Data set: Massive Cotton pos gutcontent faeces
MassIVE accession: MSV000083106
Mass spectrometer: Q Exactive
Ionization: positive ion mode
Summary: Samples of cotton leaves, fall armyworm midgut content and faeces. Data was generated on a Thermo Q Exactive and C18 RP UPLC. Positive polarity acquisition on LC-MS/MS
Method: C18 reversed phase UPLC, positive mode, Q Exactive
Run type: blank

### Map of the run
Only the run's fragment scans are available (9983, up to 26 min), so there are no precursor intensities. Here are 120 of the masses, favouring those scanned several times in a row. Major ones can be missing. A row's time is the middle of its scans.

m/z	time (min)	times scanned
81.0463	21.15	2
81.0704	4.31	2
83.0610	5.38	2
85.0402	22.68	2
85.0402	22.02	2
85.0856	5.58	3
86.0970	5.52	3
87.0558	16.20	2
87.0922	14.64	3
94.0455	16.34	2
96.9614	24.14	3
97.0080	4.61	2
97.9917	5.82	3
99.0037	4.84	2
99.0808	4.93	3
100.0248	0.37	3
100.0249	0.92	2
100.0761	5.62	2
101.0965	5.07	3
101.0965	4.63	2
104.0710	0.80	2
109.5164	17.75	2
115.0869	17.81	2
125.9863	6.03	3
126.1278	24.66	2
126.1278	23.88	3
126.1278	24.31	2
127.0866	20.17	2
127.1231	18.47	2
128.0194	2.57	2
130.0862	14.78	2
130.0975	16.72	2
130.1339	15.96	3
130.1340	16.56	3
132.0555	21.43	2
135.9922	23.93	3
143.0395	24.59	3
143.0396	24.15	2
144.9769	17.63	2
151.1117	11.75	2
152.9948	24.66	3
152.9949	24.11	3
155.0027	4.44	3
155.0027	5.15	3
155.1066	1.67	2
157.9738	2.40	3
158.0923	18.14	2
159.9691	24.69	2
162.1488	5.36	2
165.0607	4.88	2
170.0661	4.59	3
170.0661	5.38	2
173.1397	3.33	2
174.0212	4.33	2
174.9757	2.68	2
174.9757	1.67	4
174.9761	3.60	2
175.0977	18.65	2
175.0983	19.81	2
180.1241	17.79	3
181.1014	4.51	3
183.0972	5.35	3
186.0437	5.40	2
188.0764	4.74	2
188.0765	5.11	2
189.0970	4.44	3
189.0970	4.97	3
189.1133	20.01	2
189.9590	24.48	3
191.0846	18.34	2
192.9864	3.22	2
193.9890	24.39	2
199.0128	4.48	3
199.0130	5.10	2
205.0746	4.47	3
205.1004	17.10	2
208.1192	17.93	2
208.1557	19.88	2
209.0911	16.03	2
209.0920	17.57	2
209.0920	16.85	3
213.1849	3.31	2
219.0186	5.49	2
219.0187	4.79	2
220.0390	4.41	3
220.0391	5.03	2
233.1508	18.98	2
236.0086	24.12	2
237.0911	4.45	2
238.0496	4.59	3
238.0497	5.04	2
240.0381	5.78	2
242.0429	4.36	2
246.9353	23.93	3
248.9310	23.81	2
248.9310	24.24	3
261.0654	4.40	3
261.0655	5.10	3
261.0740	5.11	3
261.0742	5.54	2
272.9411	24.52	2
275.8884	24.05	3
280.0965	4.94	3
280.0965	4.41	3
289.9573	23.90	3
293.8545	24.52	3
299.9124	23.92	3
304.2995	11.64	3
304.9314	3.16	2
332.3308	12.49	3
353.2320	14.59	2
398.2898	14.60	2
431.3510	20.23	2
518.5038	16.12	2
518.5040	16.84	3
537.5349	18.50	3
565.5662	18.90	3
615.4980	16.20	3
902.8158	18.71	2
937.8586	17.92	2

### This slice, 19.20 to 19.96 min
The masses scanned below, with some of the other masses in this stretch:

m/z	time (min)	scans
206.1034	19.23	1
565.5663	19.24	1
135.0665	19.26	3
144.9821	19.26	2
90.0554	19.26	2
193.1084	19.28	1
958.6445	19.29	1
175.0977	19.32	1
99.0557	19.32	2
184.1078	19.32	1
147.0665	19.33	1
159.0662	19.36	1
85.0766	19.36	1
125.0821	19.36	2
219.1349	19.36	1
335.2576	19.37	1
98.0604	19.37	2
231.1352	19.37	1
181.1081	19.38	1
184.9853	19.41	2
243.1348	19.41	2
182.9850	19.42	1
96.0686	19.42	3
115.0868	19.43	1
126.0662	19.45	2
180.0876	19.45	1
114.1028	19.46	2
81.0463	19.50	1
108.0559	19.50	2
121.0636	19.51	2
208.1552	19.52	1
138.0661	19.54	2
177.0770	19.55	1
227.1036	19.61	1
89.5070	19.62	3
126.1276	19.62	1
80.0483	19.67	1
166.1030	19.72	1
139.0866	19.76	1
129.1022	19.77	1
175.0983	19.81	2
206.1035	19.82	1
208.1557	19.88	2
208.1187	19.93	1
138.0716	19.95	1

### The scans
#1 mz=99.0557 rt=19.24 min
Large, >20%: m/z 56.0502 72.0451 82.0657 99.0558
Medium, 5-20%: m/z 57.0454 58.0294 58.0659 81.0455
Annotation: Likely formula C4H6N2O ([M+H]+, ion C4H7N2O+).
Peak assignments: 56.0502 C3H6N+ (loss of HNCO); 57.0454 C2H5N2+ (loss of C2H2O); 58.0294 C2H4NO+ (loss of C2H3N); 72.0451 C3H6NO+ (loss of HCN); 81.0455 C4H5N2+ (loss of H2O); 99.0558 C4H7N2O+ (precursor)

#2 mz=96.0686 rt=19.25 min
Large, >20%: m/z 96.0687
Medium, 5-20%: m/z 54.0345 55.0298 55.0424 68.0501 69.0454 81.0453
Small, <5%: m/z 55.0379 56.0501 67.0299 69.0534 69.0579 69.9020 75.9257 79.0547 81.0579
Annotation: By mass alone: 81.0453 C4H5N2+, 69.0454 C3H5N2+, 68.0501 C4H6N+, 67.0299 C3H3N2+, 56.0501 C3H6N+, 55.0298 C2H3N2+, 54.0345 C3H4N+.

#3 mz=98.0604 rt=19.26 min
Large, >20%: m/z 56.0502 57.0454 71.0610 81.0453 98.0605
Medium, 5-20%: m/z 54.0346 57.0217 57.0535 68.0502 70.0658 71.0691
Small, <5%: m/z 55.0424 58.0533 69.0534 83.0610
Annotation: Losses from the precursor: CO to 70.0658, C2H2O to 56.0502. By mass alone: 70.0658 C4H8N+, 68.0502 C4H6N+, 57.0454 C2H5N2+, 56.0502 C3H6N+, 54.0346 C3H4N+. Often a marker: 70.0658 (proline immonium); isomers are possible.

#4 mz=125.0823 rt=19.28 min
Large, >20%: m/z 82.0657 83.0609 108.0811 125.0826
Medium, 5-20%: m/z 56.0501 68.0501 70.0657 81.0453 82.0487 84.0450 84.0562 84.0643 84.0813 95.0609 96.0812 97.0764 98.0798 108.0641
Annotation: By mass alone: 108.0811 C7H10N+, 97.0764 C5H9N2+, 96.0812 C6H10N+, 95.0609 C5H7N2+, 84.0813 C5H10N+, 84.0450 C4H6NO+, 83.0609 C4H7N2+, 82.0657 C5H8N+, 81.0453 C4H5N2+, 70.0657 C4H8N+, 68.0501 C4H6N+, 56.0501 C3H6N+. Often a marker: 84.0813 (lysine or pipecolate immonium); isomers are possible.

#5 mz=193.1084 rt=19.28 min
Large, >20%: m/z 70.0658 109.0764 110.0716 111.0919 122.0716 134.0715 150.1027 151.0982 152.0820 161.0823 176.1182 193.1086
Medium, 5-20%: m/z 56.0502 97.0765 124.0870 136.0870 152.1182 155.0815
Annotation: Tentative composition C9H13N4O+.
Peak assignments: 56.0502 C3H6N+; 70.0658 C4H8N+; 97.0765 C5H9N2+ (loss of C4H4N2O); 109.0764 C6H9N2+ (loss of C3H4N2O); 110.0716 C5H8N3+ (loss of C4H5NO); 111.0919 C6H11N2+ (loss of C3H2N2O); 122.0716 C6H8N3+ (loss of C3H5NO); 124.0870 C6H10N3+ (loss of C3H3NO); 134.0715 C7H8N3+ (loss of C2H5NO); 136.0870 C7H10N3+ (loss of C2H3NO); 150.1027 C8H12N3+ (loss of HNCO); 151.0982 C7H11N4+ (loss of C2H2O); 152.0820 C7H10N3O+ (loss of C2H3N); 161.0823 C8H9N4+ (loss of CH4O); 193.1086 C9H13N4O+ (precursor)

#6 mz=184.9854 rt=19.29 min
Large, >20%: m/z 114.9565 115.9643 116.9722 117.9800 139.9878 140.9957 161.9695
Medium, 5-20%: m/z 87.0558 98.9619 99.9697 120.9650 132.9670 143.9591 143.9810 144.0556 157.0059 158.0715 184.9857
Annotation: Reads as inorganic or metal-containing ion.

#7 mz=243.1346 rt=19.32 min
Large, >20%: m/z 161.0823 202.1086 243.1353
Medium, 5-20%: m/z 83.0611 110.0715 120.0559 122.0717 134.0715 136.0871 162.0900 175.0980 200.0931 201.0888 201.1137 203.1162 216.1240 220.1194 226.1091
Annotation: Tentative composition C12H15N6+. This ion alone may not settle the call.
Peak assignments: 83.0611 C4H7N2+; 110.0715 C5H8N3+; 120.0559 C6H6N3+; 122.0717 C6H8N3+; 134.0715 C7H8N3+; 136.0871 C7H10N3+; 161.0823 C8H9N4+ (loss of C4H6N2); 175.0980 C9H11N4+ (loss of C3H4N2); 200.0931 C10H10N5+ (loss of C2H5N); 201.0888 C9H9N6+ (loss of C3H6); 201.1137 C11H13N4+ (loss of CH2N2); 202.1086 C10H12N5+ (loss of C2H3N); 226.1091 C12H12N5+ (loss of NH3); 243.1353 C12H15N6+ (precursor)

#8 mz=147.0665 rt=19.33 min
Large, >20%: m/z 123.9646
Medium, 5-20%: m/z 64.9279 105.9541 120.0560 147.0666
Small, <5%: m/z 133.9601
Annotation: Ion formula C7H7N4+; adduct and structure open. This scan alone may not settle the call. Some main peaks are unassigned, so the spectrum may be mixed.

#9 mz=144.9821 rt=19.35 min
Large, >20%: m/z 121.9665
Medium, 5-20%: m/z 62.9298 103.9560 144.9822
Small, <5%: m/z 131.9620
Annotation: Reads as inorganic or metal-containing ion.

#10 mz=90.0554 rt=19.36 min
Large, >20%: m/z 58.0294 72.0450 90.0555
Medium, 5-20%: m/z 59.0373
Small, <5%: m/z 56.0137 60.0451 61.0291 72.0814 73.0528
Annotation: Likely formula C3H7NO2 ([M+H]+, ion C3H8NO2+).
Structure candidates for C3H7NO2 [M+H]+, most likely first: Alanine, CC(N)C(=O)O, p=22%; methoxyacetamide, COCC(N)=O, p=3%; 2-aminocyclopropane-1,1-diol, NC1CC1(O)O, p=3%; other, p=72%
Peak assignments: 56.0137 C2H2NO+; 58.0294 C2H4NO+ (loss of CH4O); 60.0451 C2H6NO+ (loss of CH2O); 61.0291 C2H5O2+ (loss of CH3N); 72.0450 C3H6NO+ (loss of H2O); 90.0555 C3H8NO2+ (precursor)

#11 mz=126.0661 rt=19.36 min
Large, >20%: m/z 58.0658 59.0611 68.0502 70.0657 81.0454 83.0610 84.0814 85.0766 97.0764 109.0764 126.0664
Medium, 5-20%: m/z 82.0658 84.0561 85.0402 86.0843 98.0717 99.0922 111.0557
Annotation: Likely formula C5H7N3O ([M+H]+, ion C5H8N3O+).
Peak assignments: 58.0658 C3H8N+ (loss of C2N2O); 59.0611 C2H7N2+ (loss of C3HNO); 68.0502 C4H6N+ (loss of CH2N2O); 70.0657 C4H8N+ (loss of CN2O); 81.0454 C4H5N2+ (loss of CH3NO); 83.0610 C4H7N2+ (loss of HNCO); 84.0561 C3H6N3+ (loss of C2H2O); 85.0402 C3H5N2O+ (loss of C2H3N); 98.0717 C4H8N3+ (loss of CO); 126.0664 C5H8N3O+ (precursor)

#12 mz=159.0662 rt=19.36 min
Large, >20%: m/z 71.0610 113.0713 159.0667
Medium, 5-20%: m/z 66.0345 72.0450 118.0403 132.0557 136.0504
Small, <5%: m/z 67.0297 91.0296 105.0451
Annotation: Likely formula C8H6N4 ([M+H]+, ion C8H7N4+).

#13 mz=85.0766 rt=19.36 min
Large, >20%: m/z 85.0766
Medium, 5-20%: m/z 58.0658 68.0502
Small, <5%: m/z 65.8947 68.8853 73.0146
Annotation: Losses from the precursor: NH3 to 68.0502, HCN to 58.0658. Tentative formulas, best first: C4H9N2+ 0.70. If right, neutral C4H8N2, [M+H]+. If C4H9N2+: assigned product ions: 68.0502 C4H6N+, 58.0658 C3H8N+.

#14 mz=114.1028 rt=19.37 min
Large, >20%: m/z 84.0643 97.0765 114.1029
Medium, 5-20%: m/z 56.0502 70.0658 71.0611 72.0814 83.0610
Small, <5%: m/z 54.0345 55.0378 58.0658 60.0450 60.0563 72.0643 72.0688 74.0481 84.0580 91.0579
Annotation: Ion formula C5H12N3+; adduct and structure open.
Peak assignments: 54.0345 C3H4N+ (loss of C2H8N2); 56.0502 C3H6N+ (loss of C2H6N2); 58.0658 C3H8N+ (loss of C2H4N2); 70.0658 C4H8N+ (loss of CH4N2); 71.0611 C3H7N2+ (loss of C2H5N); 72.0814 C4H10N+ (loss of CH2N2); 83.0610 C4H7N2+ (loss of CH5N); 97.0765 C5H9N2+ (loss of NH3); 114.1029 C5H12N3+ (precursor)

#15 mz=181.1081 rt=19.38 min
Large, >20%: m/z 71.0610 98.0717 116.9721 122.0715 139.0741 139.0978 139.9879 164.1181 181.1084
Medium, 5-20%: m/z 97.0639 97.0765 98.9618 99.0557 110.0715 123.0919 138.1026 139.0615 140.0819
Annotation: Ion formula C8H13N4O+; adduct and structure open. This ion alone may not settle the call.
Peak assignments: 71.0610 C3H7N2+; 97.0765 C5H9N2+ (loss of C3H4N2O); 98.0717 C4H8N3+ (loss of C4H5NO); 99.0557 C4H7N2O+ (loss of C4H6N2); 110.0715 C5H8N3+ (loss of C3H5NO); 122.0715 C6H8N3+ (loss of C2H5NO); 123.0919 C7H11N2+ (loss of CH2N2O); 138.1026 C7H12N3+ (loss of HNCO); 139.0615 C5H7N4O+ (loss of C3H6); 139.0741 C6H9N3O+•; 139.0978 C6H11N4+ (loss of C2H2O); 140.0819 C6H10N3O+ (loss of C2H3N); 181.1084 C8H13N4O+ (precursor)

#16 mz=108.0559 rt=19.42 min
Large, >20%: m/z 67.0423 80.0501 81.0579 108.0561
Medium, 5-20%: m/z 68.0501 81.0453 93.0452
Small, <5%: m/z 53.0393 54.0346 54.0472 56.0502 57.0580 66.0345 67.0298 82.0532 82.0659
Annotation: Likely formula C5H5N3 ([M+H]+, ion C5H6N3+).

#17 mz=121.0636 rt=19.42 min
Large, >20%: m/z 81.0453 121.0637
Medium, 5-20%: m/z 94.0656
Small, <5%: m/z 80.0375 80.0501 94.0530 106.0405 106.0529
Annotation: By mass alone: 81.0453 C4H5N2+.

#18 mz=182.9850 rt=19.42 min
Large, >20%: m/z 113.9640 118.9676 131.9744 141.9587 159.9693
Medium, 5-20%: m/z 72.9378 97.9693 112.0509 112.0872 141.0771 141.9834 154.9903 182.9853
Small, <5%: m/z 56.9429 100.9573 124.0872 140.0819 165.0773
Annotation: Probably not a sample metabolite as such: iron adduct ion, FeC5H7N2O2+.

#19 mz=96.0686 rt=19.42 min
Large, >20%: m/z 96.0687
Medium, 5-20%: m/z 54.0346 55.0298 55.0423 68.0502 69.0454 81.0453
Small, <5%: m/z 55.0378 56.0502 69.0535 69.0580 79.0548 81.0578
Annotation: Losses from the precursor: HCN to 69.0580. By mass alone: 81.0453 C4H5N2+, 69.0454 C3H5N2+, 68.0502 C4H6N+, 56.0502 C3H6N+, 55.0298 C2H3N2+, 54.0346 C3H4N+.

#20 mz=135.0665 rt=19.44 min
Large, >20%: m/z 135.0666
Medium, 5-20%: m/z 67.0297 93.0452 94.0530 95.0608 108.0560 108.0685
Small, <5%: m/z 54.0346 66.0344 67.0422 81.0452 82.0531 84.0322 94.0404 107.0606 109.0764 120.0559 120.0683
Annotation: Likely formula C6H6N4 ([M+H]+, ion C6H7N4+).
Peak assignments: 54.0346 C3H4N+ (loss of C3H3N3); 66.0344 C4H4N+ (loss of C2H3N3); 67.0297 C3H3N2+ (loss of C3H4N2); 81.0452 C4H5N2+ (loss of C2H2N2); 93.0452 C5H5N2+ (loss of CH2N2); 94.0404 C4H4N3+ (loss of C2H3N); 94.0530 C5H6N2+•; 95.0608 C5H7N2+ (loss of CN2); 108.0560 C5H6N3+ (loss of HCN); 135.0666 C6H7N4+ (precursor)

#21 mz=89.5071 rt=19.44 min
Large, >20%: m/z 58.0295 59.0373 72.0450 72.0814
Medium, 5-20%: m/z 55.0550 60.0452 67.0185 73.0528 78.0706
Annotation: No confident match or formula.

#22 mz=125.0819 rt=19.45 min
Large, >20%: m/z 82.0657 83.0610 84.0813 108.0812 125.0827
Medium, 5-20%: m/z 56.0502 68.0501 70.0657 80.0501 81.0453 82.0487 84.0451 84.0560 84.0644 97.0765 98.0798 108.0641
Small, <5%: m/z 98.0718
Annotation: By mass alone: 97.0765 C5H9N2+, 84.0560 C3H6N3+, 83.0610 C4H7N2+, 82.0657 C5H8N+, 81.0453 C4H5N2+, 80.0501 C5H6N+, 70.0657 C4H8N+, 68.0501 C4H6N+, 56.0502 C3H6N+.

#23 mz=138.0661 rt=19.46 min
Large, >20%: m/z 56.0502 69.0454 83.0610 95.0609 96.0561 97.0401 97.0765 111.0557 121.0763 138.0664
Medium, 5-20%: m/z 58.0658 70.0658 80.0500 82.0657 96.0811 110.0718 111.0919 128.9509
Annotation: Ion formula C6H8N3O+; adduct and structure open.
Peak assignments: 56.0502 C3H6N+ (loss of C3H2N2O); 69.0454 C3H5N2+ (loss of C3H3NO); 70.0658 C4H8N+ (loss of C2N2O); 80.0500 C5H6N+ (loss of CH2N2O); 82.0657 C5H8N+ (loss of CN2O); 83.0610 C4H7N2+ (loss of C2HNO); 95.0609 C5H7N2+ (loss of HNCO); 96.0561 C4H6N3+ (loss of C2H2O); 97.0401 C4H5N2O+ (loss of C2H3N); 110.0718 C5H8N3+ (loss of CO); 111.0557 C5H7N2O+ (loss of HCN); 138.0664 C6H8N3O+ (precursor)

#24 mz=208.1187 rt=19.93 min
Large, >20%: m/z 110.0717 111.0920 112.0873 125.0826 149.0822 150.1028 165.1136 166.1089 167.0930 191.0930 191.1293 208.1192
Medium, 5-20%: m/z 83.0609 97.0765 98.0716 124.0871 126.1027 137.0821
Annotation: Tentative composition C9H14N5O+.
Peak assignments: 83.0609 C4H7N2+; 97.0765 C5H9N2+; 98.0716 C4H8N3+; 110.0717 C5H8N3+ (loss of C4H6N2O); 111.0920 C6H11N2+ (loss of C3H3N3O); 112.0873 C5H10N3+ (loss of C4H4N2O); 124.0871 C6H10N3+ (loss of C3H4N2O); 125.0826 C5H9N4+ (loss of C4H5NO); 126.1027 C6H12N3+ (loss of C3H2N2O); 137.0821 C6H9N4+ (loss of C3H5NO); 149.0822 C7H9N4+ (loss of C2H5NO); 150.1028 C8H12N3+ (loss of CH2N2O); 165.1136 C8H13N4+ (loss of HNCO); 166.1089 C7H12N5+ (loss of C2H2O); 167.0930 C7H11N4O+ (loss of C2H3N); 191.0930 C9H11N4O+ (loss of NH3); 208.1192 C9H14N5O+ (precursor)

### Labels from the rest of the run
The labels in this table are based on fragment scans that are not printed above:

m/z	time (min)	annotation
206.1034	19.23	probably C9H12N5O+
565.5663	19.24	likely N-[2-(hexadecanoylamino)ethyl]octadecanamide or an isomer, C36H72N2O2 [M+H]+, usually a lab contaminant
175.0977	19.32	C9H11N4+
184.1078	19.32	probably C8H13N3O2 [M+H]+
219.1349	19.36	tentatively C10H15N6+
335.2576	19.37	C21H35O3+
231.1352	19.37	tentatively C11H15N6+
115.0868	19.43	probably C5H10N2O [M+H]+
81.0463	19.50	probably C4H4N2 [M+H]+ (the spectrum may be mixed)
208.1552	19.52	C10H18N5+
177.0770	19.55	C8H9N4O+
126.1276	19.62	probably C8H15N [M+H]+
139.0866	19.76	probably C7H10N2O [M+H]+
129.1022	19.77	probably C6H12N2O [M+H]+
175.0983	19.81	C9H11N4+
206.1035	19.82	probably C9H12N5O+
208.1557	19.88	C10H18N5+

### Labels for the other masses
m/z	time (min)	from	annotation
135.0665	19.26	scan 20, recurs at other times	probably C6H6N4 [M+H]+ (perhaps background, or a peak's tail)
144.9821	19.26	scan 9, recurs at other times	probably an inorganic or metal-containing ion (perhaps background, or a peak's tail)
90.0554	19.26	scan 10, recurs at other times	probably C3H7NO2 [M+H]+ (perhaps background, or a peak's tail)
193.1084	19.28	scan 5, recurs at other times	tentatively C9H13N4O+ (perhaps background, or a peak's tail)
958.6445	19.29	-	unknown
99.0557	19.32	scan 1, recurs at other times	probably C4H6N2O [M+H]+ (perhaps background, or a peak's tail)
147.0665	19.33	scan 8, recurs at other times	probably C7H7N4+ (the spectrum may be mixed) (perhaps background, or a peak's tail)
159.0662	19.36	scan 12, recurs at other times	probably C8H6N4 [M+H]+ (perhaps background, or a peak's tail)
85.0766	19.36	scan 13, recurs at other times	unknown (perhaps background, or a peak's tail)
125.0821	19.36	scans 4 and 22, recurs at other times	unknown (perhaps background, or a peak's tail)
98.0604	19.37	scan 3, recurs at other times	unknown (perhaps background, or a peak's tail)
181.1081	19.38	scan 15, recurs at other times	probably C8H13N4O+ (perhaps background, or a peak's tail)
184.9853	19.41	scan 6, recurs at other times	probably an inorganic or metal-containing ion (perhaps background, or a peak's tail)
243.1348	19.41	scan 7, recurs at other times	tentatively C12H15N6+ (perhaps background, or a peak's tail)
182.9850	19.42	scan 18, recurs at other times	probably an iron adduct ion (perhaps background, or a peak's tail)
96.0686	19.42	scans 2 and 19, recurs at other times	unknown (perhaps background, or a peak's tail)
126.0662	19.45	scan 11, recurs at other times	probably C5H7N3O [M+H]+ (perhaps background, or a peak's tail)
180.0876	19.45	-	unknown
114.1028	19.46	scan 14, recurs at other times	C5H12N3+ (perhaps background, or a peak's tail)
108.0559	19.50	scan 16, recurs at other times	probably C5H5N3 [M+H]+ (perhaps background, or a peak's tail)
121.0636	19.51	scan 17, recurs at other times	unknown (perhaps background, or a peak's tail)
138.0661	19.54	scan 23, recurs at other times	C6H8N3O+ (perhaps background, or a peak's tail)
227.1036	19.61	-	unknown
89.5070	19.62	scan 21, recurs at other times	unknown (perhaps background, or a peak's tail)
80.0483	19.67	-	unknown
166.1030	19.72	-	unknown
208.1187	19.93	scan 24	tentatively C9H14N5O+
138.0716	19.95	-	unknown